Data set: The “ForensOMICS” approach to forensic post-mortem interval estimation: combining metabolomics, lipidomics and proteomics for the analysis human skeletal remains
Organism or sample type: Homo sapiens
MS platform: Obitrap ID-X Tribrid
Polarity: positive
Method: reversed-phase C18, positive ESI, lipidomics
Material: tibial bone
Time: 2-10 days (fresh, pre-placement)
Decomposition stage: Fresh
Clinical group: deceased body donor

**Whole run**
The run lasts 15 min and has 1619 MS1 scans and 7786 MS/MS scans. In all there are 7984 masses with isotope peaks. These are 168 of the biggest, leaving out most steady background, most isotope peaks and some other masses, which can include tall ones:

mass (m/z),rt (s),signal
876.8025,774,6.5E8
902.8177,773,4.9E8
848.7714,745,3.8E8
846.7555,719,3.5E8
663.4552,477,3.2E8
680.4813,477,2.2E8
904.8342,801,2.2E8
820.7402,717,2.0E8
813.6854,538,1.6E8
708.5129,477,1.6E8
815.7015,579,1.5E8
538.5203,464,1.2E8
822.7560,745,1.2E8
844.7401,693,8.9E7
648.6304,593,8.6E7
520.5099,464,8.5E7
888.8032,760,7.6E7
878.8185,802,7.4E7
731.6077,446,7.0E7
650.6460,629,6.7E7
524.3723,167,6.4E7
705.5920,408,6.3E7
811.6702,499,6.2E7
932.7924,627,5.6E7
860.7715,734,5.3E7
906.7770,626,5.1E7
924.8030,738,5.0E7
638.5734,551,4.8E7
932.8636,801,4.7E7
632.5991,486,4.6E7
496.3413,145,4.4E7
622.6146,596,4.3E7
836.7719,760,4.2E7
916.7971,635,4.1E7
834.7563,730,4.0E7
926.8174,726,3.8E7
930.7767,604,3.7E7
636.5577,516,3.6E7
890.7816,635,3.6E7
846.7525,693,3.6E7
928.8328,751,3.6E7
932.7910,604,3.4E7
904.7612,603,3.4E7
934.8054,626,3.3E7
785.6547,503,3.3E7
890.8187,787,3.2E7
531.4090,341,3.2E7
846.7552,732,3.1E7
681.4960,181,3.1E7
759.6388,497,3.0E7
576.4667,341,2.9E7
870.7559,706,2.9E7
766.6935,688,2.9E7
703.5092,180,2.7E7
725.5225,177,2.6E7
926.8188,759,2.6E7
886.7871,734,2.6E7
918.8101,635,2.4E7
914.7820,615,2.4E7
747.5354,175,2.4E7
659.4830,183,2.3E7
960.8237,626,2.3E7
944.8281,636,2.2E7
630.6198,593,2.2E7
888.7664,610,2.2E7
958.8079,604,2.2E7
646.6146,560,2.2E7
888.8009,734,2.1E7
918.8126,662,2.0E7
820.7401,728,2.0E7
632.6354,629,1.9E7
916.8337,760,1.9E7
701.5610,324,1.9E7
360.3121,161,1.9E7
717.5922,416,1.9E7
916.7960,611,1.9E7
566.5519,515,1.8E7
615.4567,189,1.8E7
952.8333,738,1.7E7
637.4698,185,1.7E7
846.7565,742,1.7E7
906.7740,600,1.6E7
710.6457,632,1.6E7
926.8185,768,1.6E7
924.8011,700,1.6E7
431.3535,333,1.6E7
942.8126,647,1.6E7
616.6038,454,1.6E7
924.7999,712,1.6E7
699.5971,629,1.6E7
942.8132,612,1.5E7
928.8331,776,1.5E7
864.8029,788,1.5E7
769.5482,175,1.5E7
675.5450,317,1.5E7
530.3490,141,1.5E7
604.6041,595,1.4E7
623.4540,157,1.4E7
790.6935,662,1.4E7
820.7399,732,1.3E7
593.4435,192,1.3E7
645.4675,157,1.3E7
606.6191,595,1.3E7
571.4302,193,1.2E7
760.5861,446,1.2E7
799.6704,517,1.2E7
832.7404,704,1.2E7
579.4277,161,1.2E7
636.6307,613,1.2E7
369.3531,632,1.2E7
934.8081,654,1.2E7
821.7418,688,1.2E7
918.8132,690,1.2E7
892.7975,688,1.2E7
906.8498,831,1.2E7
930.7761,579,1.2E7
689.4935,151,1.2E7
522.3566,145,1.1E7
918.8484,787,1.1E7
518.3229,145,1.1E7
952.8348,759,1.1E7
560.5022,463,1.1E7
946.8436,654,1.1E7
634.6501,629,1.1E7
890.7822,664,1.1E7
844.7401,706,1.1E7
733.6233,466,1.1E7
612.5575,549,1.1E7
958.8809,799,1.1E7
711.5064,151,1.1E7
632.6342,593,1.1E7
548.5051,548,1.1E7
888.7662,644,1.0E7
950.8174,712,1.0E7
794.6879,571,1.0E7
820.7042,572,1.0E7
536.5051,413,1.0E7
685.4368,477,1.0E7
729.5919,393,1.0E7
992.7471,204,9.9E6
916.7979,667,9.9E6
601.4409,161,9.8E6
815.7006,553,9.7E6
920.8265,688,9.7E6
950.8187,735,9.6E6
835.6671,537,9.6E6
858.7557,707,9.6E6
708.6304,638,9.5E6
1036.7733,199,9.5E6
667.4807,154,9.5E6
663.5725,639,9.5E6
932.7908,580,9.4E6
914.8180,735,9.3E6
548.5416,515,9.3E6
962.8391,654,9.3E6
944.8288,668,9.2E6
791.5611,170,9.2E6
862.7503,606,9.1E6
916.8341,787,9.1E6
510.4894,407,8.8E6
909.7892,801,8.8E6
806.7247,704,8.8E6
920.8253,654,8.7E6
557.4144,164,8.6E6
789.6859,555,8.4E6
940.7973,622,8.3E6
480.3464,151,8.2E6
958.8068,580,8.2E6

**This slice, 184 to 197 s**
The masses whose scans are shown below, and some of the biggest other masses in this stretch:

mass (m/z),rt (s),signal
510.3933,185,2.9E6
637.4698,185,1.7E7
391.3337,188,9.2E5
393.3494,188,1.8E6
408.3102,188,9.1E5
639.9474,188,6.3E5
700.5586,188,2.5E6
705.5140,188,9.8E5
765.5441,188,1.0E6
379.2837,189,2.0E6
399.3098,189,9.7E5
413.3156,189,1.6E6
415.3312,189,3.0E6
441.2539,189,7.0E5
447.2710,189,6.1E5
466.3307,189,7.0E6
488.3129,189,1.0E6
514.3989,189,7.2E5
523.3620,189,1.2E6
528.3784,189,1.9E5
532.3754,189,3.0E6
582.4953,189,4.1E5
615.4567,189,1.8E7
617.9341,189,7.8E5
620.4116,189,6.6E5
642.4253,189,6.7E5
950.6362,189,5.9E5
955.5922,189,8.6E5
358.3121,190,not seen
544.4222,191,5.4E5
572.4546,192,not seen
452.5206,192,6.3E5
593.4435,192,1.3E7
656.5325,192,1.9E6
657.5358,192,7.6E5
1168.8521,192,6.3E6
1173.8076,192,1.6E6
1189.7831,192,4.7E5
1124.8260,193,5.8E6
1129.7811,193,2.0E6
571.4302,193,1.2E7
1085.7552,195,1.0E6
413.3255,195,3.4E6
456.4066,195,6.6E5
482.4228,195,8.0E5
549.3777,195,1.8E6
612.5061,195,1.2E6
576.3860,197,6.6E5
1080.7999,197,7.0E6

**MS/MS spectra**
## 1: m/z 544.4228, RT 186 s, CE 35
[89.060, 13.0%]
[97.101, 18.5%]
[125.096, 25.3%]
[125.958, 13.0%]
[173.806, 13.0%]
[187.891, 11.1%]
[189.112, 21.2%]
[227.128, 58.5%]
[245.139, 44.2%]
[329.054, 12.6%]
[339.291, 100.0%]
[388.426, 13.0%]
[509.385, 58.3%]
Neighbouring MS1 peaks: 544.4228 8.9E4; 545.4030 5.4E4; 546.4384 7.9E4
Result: Ion formula probably C30H58NO7+.
Assigned peaks:
  97.101 C7H13+
  125.096 C8H13O+
  189.112 C9H17O4+
  227.128 C12H19O4+
  245.139 C12H21O5+
  339.291 C21H39O3+
  509.385 C30H53O6+ loss of H2O + NH3

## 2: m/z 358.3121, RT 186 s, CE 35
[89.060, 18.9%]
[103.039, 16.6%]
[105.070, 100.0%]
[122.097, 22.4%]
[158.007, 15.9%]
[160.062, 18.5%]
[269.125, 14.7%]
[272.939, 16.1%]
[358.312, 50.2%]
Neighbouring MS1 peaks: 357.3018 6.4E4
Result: Likely formula C24H39NO ([M+H]+, ion C24H40NO+). This scan alone may not settle the call.
Assigned peaks:
  105.070 C8H9+
  122.097 C8H12N+
  358.312 C24H40NO+ precursor

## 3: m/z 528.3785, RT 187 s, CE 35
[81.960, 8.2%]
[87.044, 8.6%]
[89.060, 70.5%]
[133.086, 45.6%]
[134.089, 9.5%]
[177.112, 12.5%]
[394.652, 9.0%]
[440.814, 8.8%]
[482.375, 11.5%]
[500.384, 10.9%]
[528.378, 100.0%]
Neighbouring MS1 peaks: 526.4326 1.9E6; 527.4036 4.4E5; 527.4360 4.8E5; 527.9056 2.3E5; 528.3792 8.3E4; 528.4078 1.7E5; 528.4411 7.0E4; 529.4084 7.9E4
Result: By mass alone: 89.060 C4H9O2+, 87.044 C4H7O2+. The spectrum may be mixed.

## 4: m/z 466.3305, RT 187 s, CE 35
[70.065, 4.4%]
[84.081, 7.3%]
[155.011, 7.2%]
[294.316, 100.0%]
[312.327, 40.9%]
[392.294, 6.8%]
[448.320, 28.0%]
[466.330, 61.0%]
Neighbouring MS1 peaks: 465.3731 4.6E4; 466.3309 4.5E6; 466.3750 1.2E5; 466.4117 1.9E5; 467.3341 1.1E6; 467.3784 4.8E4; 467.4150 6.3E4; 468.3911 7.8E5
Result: Likely formula C23H48NO6P ([M+H]+, ion C23H49NO6P+). Likely class: Glycerophospholipids.
Assigned peaks:
  70.065 C4H8N+
  84.081 C5H10N+
  155.011 C3H8O5P+
  294.316 C20H40N+
  312.327 C20H42NO+
  392.294 C20H43NO4P+ loss of C3H6O2
  448.320 C23H47NO5P+ loss of H2O
  466.330 C23H49NO6P+ precursor

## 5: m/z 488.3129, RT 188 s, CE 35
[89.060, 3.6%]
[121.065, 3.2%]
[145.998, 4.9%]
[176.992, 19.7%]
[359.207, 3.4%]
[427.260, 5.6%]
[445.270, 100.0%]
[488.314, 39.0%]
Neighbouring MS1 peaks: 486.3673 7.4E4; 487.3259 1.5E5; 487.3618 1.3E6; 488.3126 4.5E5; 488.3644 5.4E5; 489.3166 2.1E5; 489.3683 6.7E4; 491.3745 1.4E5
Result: Appears at about the same time as scan 4, and the two masses fit one molecule, C23H48NO6P, as [M+H]+ there and [M+Na]+ here. Likely the lipid LPE O-18:1 (C23H48NO6P, [M+Na]+). The spectrum may be mixed.
Assigned peaks:
  145.998 C2H6NNaO3P+
  176.992 C3H7NaO5P+
  427.260 C21H41NaO5P+ loss of C2H7NO
  445.270 C21H43NaO6P+ loss of C2H5N
  488.314 C23H48NNaO6P+ precursor

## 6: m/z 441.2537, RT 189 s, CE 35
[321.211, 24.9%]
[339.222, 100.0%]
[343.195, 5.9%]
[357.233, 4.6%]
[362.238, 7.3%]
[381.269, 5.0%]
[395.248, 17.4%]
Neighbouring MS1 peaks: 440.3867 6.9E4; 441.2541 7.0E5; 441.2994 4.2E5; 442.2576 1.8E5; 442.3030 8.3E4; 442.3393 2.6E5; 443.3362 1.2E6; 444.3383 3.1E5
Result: Neutral losses: CH2O2 to 395.248. Formula candidates: C20H43O6P2+ 0.59; C21H37N4O4S+ 0.41. If right, neutral C20H42O6P2, [M+H]+. Assuming C20H43O6P2+: assigned ions: 395.248 C19H41O4P2+, 357.233 C16H39O4P2+, 339.222 C16H37O3P2+.

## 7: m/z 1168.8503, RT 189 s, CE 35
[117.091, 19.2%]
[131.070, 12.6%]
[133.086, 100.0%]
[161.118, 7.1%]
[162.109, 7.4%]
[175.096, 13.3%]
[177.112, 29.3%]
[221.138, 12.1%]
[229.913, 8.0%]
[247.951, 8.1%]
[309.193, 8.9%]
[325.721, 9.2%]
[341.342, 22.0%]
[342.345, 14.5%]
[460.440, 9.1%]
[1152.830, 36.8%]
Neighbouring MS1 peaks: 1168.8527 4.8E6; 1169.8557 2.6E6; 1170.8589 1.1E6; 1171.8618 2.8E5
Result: [M+NH4]+ of C58H118O21; a weak lead is CCCCCCCCCCCCCCCCCCOCCOCCOCCOCCOCCOCCOCCOCCOCCOCCOCCOCCOCCOCCOCCOCCOCCOCCOCCOCCO or something close to it.
Structure candidates for C58H118O21 [M+NH4]+, most likely first:
  0.33 CCCCCCCCCCCCCCCCCCOCCOCCOCCOCCOCCOCCOCCOCCOCCOCCOCCOCCOCCOCCOCCOCCOCCOCCOCCOCCO
  0.67 other
Assigned peaks:
  117.091 C6H13O2+
  131.070 C6H11O3+
  161.118 C8H17O3+
  175.096 C8H15O4+
  177.112 C8H17O4+
  221.138 C10H21O5+
  341.342 C22H45O2+

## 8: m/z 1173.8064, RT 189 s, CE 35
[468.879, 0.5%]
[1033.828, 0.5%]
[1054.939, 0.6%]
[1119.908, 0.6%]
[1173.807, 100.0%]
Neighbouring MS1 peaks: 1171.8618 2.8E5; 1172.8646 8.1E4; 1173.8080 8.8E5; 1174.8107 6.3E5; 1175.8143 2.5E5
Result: Elutes with scan 7, and the two masses fit one molecule, C58H118O21, as [M+NH4]+ there and [M+Na]+ here. The ion is then C58H118NaO21+.

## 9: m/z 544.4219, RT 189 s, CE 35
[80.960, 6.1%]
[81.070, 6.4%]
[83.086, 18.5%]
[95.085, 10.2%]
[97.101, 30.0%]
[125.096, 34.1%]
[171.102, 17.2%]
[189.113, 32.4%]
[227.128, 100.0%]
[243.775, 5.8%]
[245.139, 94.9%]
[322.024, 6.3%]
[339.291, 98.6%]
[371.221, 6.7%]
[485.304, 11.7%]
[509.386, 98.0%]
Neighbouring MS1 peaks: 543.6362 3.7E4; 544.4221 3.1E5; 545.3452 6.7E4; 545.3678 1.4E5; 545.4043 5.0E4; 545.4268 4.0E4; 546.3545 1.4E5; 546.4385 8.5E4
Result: Ion formula probably C30H58NO7+.
Assigned peaks:
  81.070 C6H9+
  83.086 C6H11+
  95.085 C7H11+
  97.101 C7H13+
  125.096 C8H13O+
  171.102 C9H15O3+
  189.113 C9H17O4+
  227.128 C12H19O4+
  245.139 C12H21O5+

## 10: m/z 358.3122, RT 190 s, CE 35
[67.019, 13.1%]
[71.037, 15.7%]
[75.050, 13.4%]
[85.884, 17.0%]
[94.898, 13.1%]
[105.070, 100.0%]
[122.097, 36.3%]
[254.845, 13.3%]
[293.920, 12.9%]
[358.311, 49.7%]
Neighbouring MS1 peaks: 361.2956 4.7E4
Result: Likely formula C24H39NO ([M+H]+, ion C24H40NO+). This scan alone may not settle the call.
Assigned peaks:
  67.019 C4H3O+
  105.070 C8H9+
  122.097 C8H12N+
  358.311 C24H40NO+ precursor

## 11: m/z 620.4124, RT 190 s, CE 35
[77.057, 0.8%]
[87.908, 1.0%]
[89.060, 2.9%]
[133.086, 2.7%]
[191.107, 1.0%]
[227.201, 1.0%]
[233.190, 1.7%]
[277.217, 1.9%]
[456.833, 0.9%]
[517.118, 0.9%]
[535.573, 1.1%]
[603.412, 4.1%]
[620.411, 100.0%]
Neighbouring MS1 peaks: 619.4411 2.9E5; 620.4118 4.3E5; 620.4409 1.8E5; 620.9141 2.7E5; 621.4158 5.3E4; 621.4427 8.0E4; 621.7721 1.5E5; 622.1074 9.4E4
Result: By mass alone: 89.060 C4H9O2+. Formula candidates: C33H59NNaO8+ 0.14. The spectrum may be mixed.

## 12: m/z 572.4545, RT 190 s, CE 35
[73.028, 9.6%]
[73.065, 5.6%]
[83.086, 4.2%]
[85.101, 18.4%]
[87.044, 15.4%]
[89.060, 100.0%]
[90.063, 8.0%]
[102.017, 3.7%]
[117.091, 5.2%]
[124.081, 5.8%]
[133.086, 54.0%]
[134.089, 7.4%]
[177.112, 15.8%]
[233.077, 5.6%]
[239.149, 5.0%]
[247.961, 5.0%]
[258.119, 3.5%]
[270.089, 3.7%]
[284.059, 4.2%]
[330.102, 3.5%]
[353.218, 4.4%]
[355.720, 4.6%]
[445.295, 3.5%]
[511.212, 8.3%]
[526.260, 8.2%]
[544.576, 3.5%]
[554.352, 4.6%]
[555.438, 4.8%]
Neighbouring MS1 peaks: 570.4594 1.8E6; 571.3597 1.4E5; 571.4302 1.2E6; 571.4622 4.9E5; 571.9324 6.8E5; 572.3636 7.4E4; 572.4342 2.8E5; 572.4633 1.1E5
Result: By mass alone: 117.091 C6H13O2+, 89.060 C4H9O2+, 87.044 C4H7O2+, 85.101 C6H13+, 73.065 C4H9O+, 73.028 C3H5O2+. Formula candidates: C32H62NO7+ 0.24.

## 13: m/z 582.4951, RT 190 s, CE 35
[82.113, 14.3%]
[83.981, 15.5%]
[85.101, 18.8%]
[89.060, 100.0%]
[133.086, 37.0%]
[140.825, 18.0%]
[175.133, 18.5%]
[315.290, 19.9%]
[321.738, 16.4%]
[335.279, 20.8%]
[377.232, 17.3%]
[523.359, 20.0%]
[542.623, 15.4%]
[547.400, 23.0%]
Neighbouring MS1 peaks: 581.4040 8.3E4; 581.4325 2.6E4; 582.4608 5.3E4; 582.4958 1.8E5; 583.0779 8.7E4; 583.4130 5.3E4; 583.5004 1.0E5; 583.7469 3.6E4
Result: Likely formula C31H64O8 ([M+NH4]+, ion C31H68NO8+). This scan alone may not settle the call.
Structure candidates for C31H64O8 [M+NH4]+, most likely first:
  0.28 CCCCCCCCCCCCCCCCCOCCOCCOCCOCCOCCOCCOCCO
  0.08 CCCCCCCCCCCCOCCOCCOCCOCCOCCOCCOCCOCCCCC
  0.64 other
Assigned peaks:
  85.101 C6H13+
  175.133 C9H19O3+
  315.290 C19H39O3+
  335.279 C18H39O5+

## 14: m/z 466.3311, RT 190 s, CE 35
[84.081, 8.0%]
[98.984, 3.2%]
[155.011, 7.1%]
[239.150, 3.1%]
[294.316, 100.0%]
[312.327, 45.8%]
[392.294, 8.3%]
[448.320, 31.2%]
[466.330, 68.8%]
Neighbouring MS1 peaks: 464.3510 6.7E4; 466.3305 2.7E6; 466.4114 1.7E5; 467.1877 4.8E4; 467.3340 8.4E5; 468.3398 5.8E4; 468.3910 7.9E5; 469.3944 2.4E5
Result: Appears at about the same time as scan 5, and together they fit one molecule, C23H48NO6P, as [M+Na]+ there and [M+H]+ here. That would make the ion C23H49NO6P+.
Assigned peaks:
  84.081 C5H10N+
  155.011 C3H8O5P+
  294.316 C20H40N+
  312.327 C20H42NO+
  392.294 C20H43NO4P+ loss of C3H6O2
  448.320 C23H47NO5P+ loss of H2O
  466.330 C23H49NO6P+ precursor

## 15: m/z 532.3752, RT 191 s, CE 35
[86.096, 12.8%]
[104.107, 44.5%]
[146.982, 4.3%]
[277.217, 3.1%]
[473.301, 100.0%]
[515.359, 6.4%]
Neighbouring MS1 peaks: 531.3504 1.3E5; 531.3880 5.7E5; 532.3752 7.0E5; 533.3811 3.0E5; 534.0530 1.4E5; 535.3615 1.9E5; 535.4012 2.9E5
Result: Neutral losses: C3H9N to 473.301. By mass alone: 104.107 C5H14NO+, 86.096 C5H12N+. Formula candidates: C26H56NNaO6P+ 0.36. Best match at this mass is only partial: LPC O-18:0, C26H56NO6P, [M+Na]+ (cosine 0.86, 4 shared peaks).

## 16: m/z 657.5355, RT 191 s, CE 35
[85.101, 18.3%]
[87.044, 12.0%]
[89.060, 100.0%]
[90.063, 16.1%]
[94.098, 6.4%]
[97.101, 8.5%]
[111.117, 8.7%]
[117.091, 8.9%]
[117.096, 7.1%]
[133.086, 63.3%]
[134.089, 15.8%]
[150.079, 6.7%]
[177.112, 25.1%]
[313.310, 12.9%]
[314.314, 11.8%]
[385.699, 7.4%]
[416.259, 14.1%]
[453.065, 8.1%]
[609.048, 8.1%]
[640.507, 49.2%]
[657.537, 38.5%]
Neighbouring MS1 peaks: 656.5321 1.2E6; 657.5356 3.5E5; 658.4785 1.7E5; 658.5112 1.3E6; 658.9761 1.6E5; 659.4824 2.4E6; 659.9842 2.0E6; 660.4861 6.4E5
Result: Neutral losses: NH3 to 640.507. By mass alone: 117.091 C6H13O2+, 111.117 C8H15+, 97.101 C7H13+, 89.060 C4H9O2+, 87.044 C4H7O2+, 85.101 C6H13+.

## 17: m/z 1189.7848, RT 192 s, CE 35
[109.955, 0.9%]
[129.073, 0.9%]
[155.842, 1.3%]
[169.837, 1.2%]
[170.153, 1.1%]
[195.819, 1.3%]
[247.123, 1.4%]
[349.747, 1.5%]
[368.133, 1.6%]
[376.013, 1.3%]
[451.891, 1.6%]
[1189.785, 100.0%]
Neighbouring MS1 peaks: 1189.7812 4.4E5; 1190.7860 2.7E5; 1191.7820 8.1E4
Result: Elutes with scan 7, and the two masses fit one molecule, C58H118O21, as [M+NH4]+ there and [M+K]+ here. So this ion is probably C58H118KO21+.

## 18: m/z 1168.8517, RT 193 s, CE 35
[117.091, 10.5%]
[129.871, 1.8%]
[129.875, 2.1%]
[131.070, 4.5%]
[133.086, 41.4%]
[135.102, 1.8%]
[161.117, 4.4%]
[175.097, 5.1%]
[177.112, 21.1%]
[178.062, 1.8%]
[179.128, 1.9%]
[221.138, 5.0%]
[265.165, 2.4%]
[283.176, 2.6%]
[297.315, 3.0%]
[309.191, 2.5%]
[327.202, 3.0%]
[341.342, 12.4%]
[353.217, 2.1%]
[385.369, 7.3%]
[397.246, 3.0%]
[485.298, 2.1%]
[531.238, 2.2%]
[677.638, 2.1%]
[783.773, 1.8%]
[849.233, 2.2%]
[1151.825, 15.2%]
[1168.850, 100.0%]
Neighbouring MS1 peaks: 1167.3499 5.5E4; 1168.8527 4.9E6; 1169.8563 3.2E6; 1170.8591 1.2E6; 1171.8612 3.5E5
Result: Likely formula C58H118O21 ([M+NH4]+, ion C58H122NO21+).
Structure candidates for C58H118O21 [M+NH4]+, most likely first:
  0.27 CCCCCCCCCCCCCCCCCCOCCOCCOCCOCCOCCOCCOCCOCCOCCOCCOCCOCCOCCOCCOCCOCCOCCOCCOCCOCCO
  0.73 other
Assigned peaks:
  117.091 C6H13O2+
  131.070 C6H11O3+
  135.102 C6H15O3+
  161.117 C8H17O3+
  175.097 C8H15O4+
  177.112 C8H17O4+
  179.128 C8H19O4+
  221.138 C10H21O5+
  265.165 C12H25O6+
  283.176 C12H27O7+
  297.315 C20H41O+
  309.191 C14H29O7+
  327.202 C14H31O8+
  341.342 C22H45O2+
  353.217 C16H33O8+
  385.369 C24H49O3+
  1151.825 C58H119O21+ loss of NH3
  1168.850 C58H122NO21+ precursor

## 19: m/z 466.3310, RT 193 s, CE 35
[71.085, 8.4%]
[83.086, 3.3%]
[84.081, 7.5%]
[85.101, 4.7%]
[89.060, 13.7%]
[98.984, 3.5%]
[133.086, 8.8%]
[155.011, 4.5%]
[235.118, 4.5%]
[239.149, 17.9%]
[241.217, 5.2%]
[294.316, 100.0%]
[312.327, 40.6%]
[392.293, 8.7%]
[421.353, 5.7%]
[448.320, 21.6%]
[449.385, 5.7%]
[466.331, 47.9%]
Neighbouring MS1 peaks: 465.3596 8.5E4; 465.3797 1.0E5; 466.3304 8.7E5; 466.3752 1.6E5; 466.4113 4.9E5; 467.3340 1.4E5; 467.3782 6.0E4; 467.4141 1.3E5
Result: Elutes with scan 5, and the two masses fit one molecule, C23H48NO6P, as [M+Na]+ there and [M+H]+ here. The ion is then C23H49NO6P+.
Assigned peaks:
  71.085 C5H11+
  84.081 C5H10N+
  85.101 C6H13+
  155.011 C3H8O5P+
  241.217 C15H29O2+
  294.316 C20H40N+
  312.327 C20H42NO+
  392.293 C20H43NO4P+ loss of C3H6O2
  448.320 C23H47NO5P+ loss of H2O
  466.331 C23H49NO6P+ precursor

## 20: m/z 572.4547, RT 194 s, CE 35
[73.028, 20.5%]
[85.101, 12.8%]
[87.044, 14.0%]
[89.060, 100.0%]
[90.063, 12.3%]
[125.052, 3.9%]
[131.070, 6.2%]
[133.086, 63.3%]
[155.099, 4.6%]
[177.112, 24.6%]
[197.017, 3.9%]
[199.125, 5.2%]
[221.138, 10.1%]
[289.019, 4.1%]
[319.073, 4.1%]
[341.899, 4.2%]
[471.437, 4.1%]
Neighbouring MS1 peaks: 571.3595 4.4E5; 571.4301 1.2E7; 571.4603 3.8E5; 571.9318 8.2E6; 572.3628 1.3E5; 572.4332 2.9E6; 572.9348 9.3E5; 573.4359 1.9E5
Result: By mass alone: 131.070 C6H11O3+, 89.060 C4H9O2+, 87.044 C4H7O2+, 85.101 C6H13+, 73.028 C3H5O2+. Formula candidates: C32H62NO7+ 0.16.

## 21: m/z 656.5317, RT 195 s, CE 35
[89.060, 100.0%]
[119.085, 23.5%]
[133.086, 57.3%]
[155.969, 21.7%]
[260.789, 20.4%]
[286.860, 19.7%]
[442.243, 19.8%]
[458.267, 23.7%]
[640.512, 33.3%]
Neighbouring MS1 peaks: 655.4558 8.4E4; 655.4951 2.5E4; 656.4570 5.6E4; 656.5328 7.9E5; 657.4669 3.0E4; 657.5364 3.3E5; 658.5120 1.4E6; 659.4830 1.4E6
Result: Ion formula probably C34H74NO10+.

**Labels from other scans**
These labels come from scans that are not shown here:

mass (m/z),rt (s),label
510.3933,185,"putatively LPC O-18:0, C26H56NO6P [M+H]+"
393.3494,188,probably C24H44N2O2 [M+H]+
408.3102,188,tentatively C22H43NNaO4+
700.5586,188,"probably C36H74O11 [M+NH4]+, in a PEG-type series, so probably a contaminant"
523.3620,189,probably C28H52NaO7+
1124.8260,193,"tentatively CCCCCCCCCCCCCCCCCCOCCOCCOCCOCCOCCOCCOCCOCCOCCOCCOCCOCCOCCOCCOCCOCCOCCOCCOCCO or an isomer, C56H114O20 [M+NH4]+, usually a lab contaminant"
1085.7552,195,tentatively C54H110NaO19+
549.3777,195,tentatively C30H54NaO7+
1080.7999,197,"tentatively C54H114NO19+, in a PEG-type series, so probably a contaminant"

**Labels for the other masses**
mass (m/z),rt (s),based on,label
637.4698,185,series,"probably a PEG-type polymer or detergent, in a series with steps of C2H4O"
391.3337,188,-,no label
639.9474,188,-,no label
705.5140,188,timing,"probably [M+Na]+ of the molecule that gives 700.5586 (C36H74O11), in a PEG-type series, so probably a contaminant"
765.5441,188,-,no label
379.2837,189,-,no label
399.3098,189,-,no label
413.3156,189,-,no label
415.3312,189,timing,probably [M+Na]+ of the molecule that gives 393.3494 (C24H44N2O2)
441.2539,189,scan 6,no label
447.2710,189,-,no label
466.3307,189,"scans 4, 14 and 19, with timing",probably [M+H]+ of the molecule that gives 488.3129 (likely LPE O-18:1)
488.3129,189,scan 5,"likely LPE O-18:1, C23H48NO6P [M+Na]+ (the spectrum may be mixed)"
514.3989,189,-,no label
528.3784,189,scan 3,no label
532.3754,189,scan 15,no label
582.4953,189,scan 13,probably C31H64O8 [M+NH4]+
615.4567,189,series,"probably a PEG-type polymer or detergent, in a series with steps of C2H4O"
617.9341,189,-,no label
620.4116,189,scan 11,no label
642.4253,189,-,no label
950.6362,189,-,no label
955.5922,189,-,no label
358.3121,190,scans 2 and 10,"probably C24H39NO [M+H]+ (not in the survey scan, so doubtful)"
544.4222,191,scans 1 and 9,tentatively C30H58NO7+
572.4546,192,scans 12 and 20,no label
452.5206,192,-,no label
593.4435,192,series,"probably a PEG-type polymer or detergent, in a series with steps of C2H4O"
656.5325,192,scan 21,"tentatively C34H74NO10+, in a PEG-type series, so probably a contaminant"
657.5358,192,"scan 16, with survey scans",probably an isotope peak of 656.5325
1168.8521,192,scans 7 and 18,"tentatively CCCCCCCCCCCCCCCCCCOCCOCCOCCOCCOCCOCCOCCOCCOCCOCCOCCOCCOCCOCCOCCOCCOCCOCCOCCOCCO or an isomer, C58H118O21 [M+NH4]+, usually a lab contaminant"
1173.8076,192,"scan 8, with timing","probably [M+Na]+ of the molecule that gives 1168.8521 (C58H118O21), usually a lab contaminant"
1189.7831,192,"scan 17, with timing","probably [M+K]+ of the molecule that gives 1168.8521 (C58H118O21), usually a lab contaminant"
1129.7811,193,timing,"probably [M+Na]+ of the molecule that gives 1124.8260 (C56H114O20), usually a lab contaminant"
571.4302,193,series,"probably a PEG-type polymer or detergent, in a series with steps of C2H4O"
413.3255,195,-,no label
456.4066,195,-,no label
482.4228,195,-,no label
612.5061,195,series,"probably a PEG-type polymer or detergent, in a series with steps of C2H4O"
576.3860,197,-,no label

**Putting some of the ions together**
- At 188 s, 2 masses probably come from one molecule, C36H74O11, in a PEG-type series, so probably a contaminant: 700.5586 [M+NH4]+ and 705.5140 [M+Na]+.
- At 188 s, 2 masses probably come from one molecule, C24H44N2O2: 393.3494 [M+H]+ and 415.3312 [M+Na]+.
- At 189 s, 2 masses probably come from one molecule, likely LPE O-18:1 (C23H48NO6P): 488.3129 [M+Na]+ and 466.3307 [M+H]+.
- At 192 s, 3 masses probably come from one molecule, tentatively CCCCCCCCCCCCCCCCCCOCCOCCOCCOCCOCCOCCOCCOCCOCCOCCOCCOCCOCCOCCOCCOCCOCCOCCOCCOCCO or an isomer (C58H118O21), usually a lab contaminant: 1168.8521 [M+NH4]+, 1173.8076 [M+Na]+ and 1189.7831 [M+K]+.
- At 193 s, 2 masses probably come from one molecule, tentatively CCCCCCCCCCCCCCCCCCOCCOCCOCCOCCOCCOCCOCCOCCOCCOCCOCCOCCOCCOCCOCCOCCOCCOCCOCCO or an isomer (C56H114O20), usually a lab contaminant: 1124.8260 [M+NH4]+ and 1129.7811 [M+Na]+.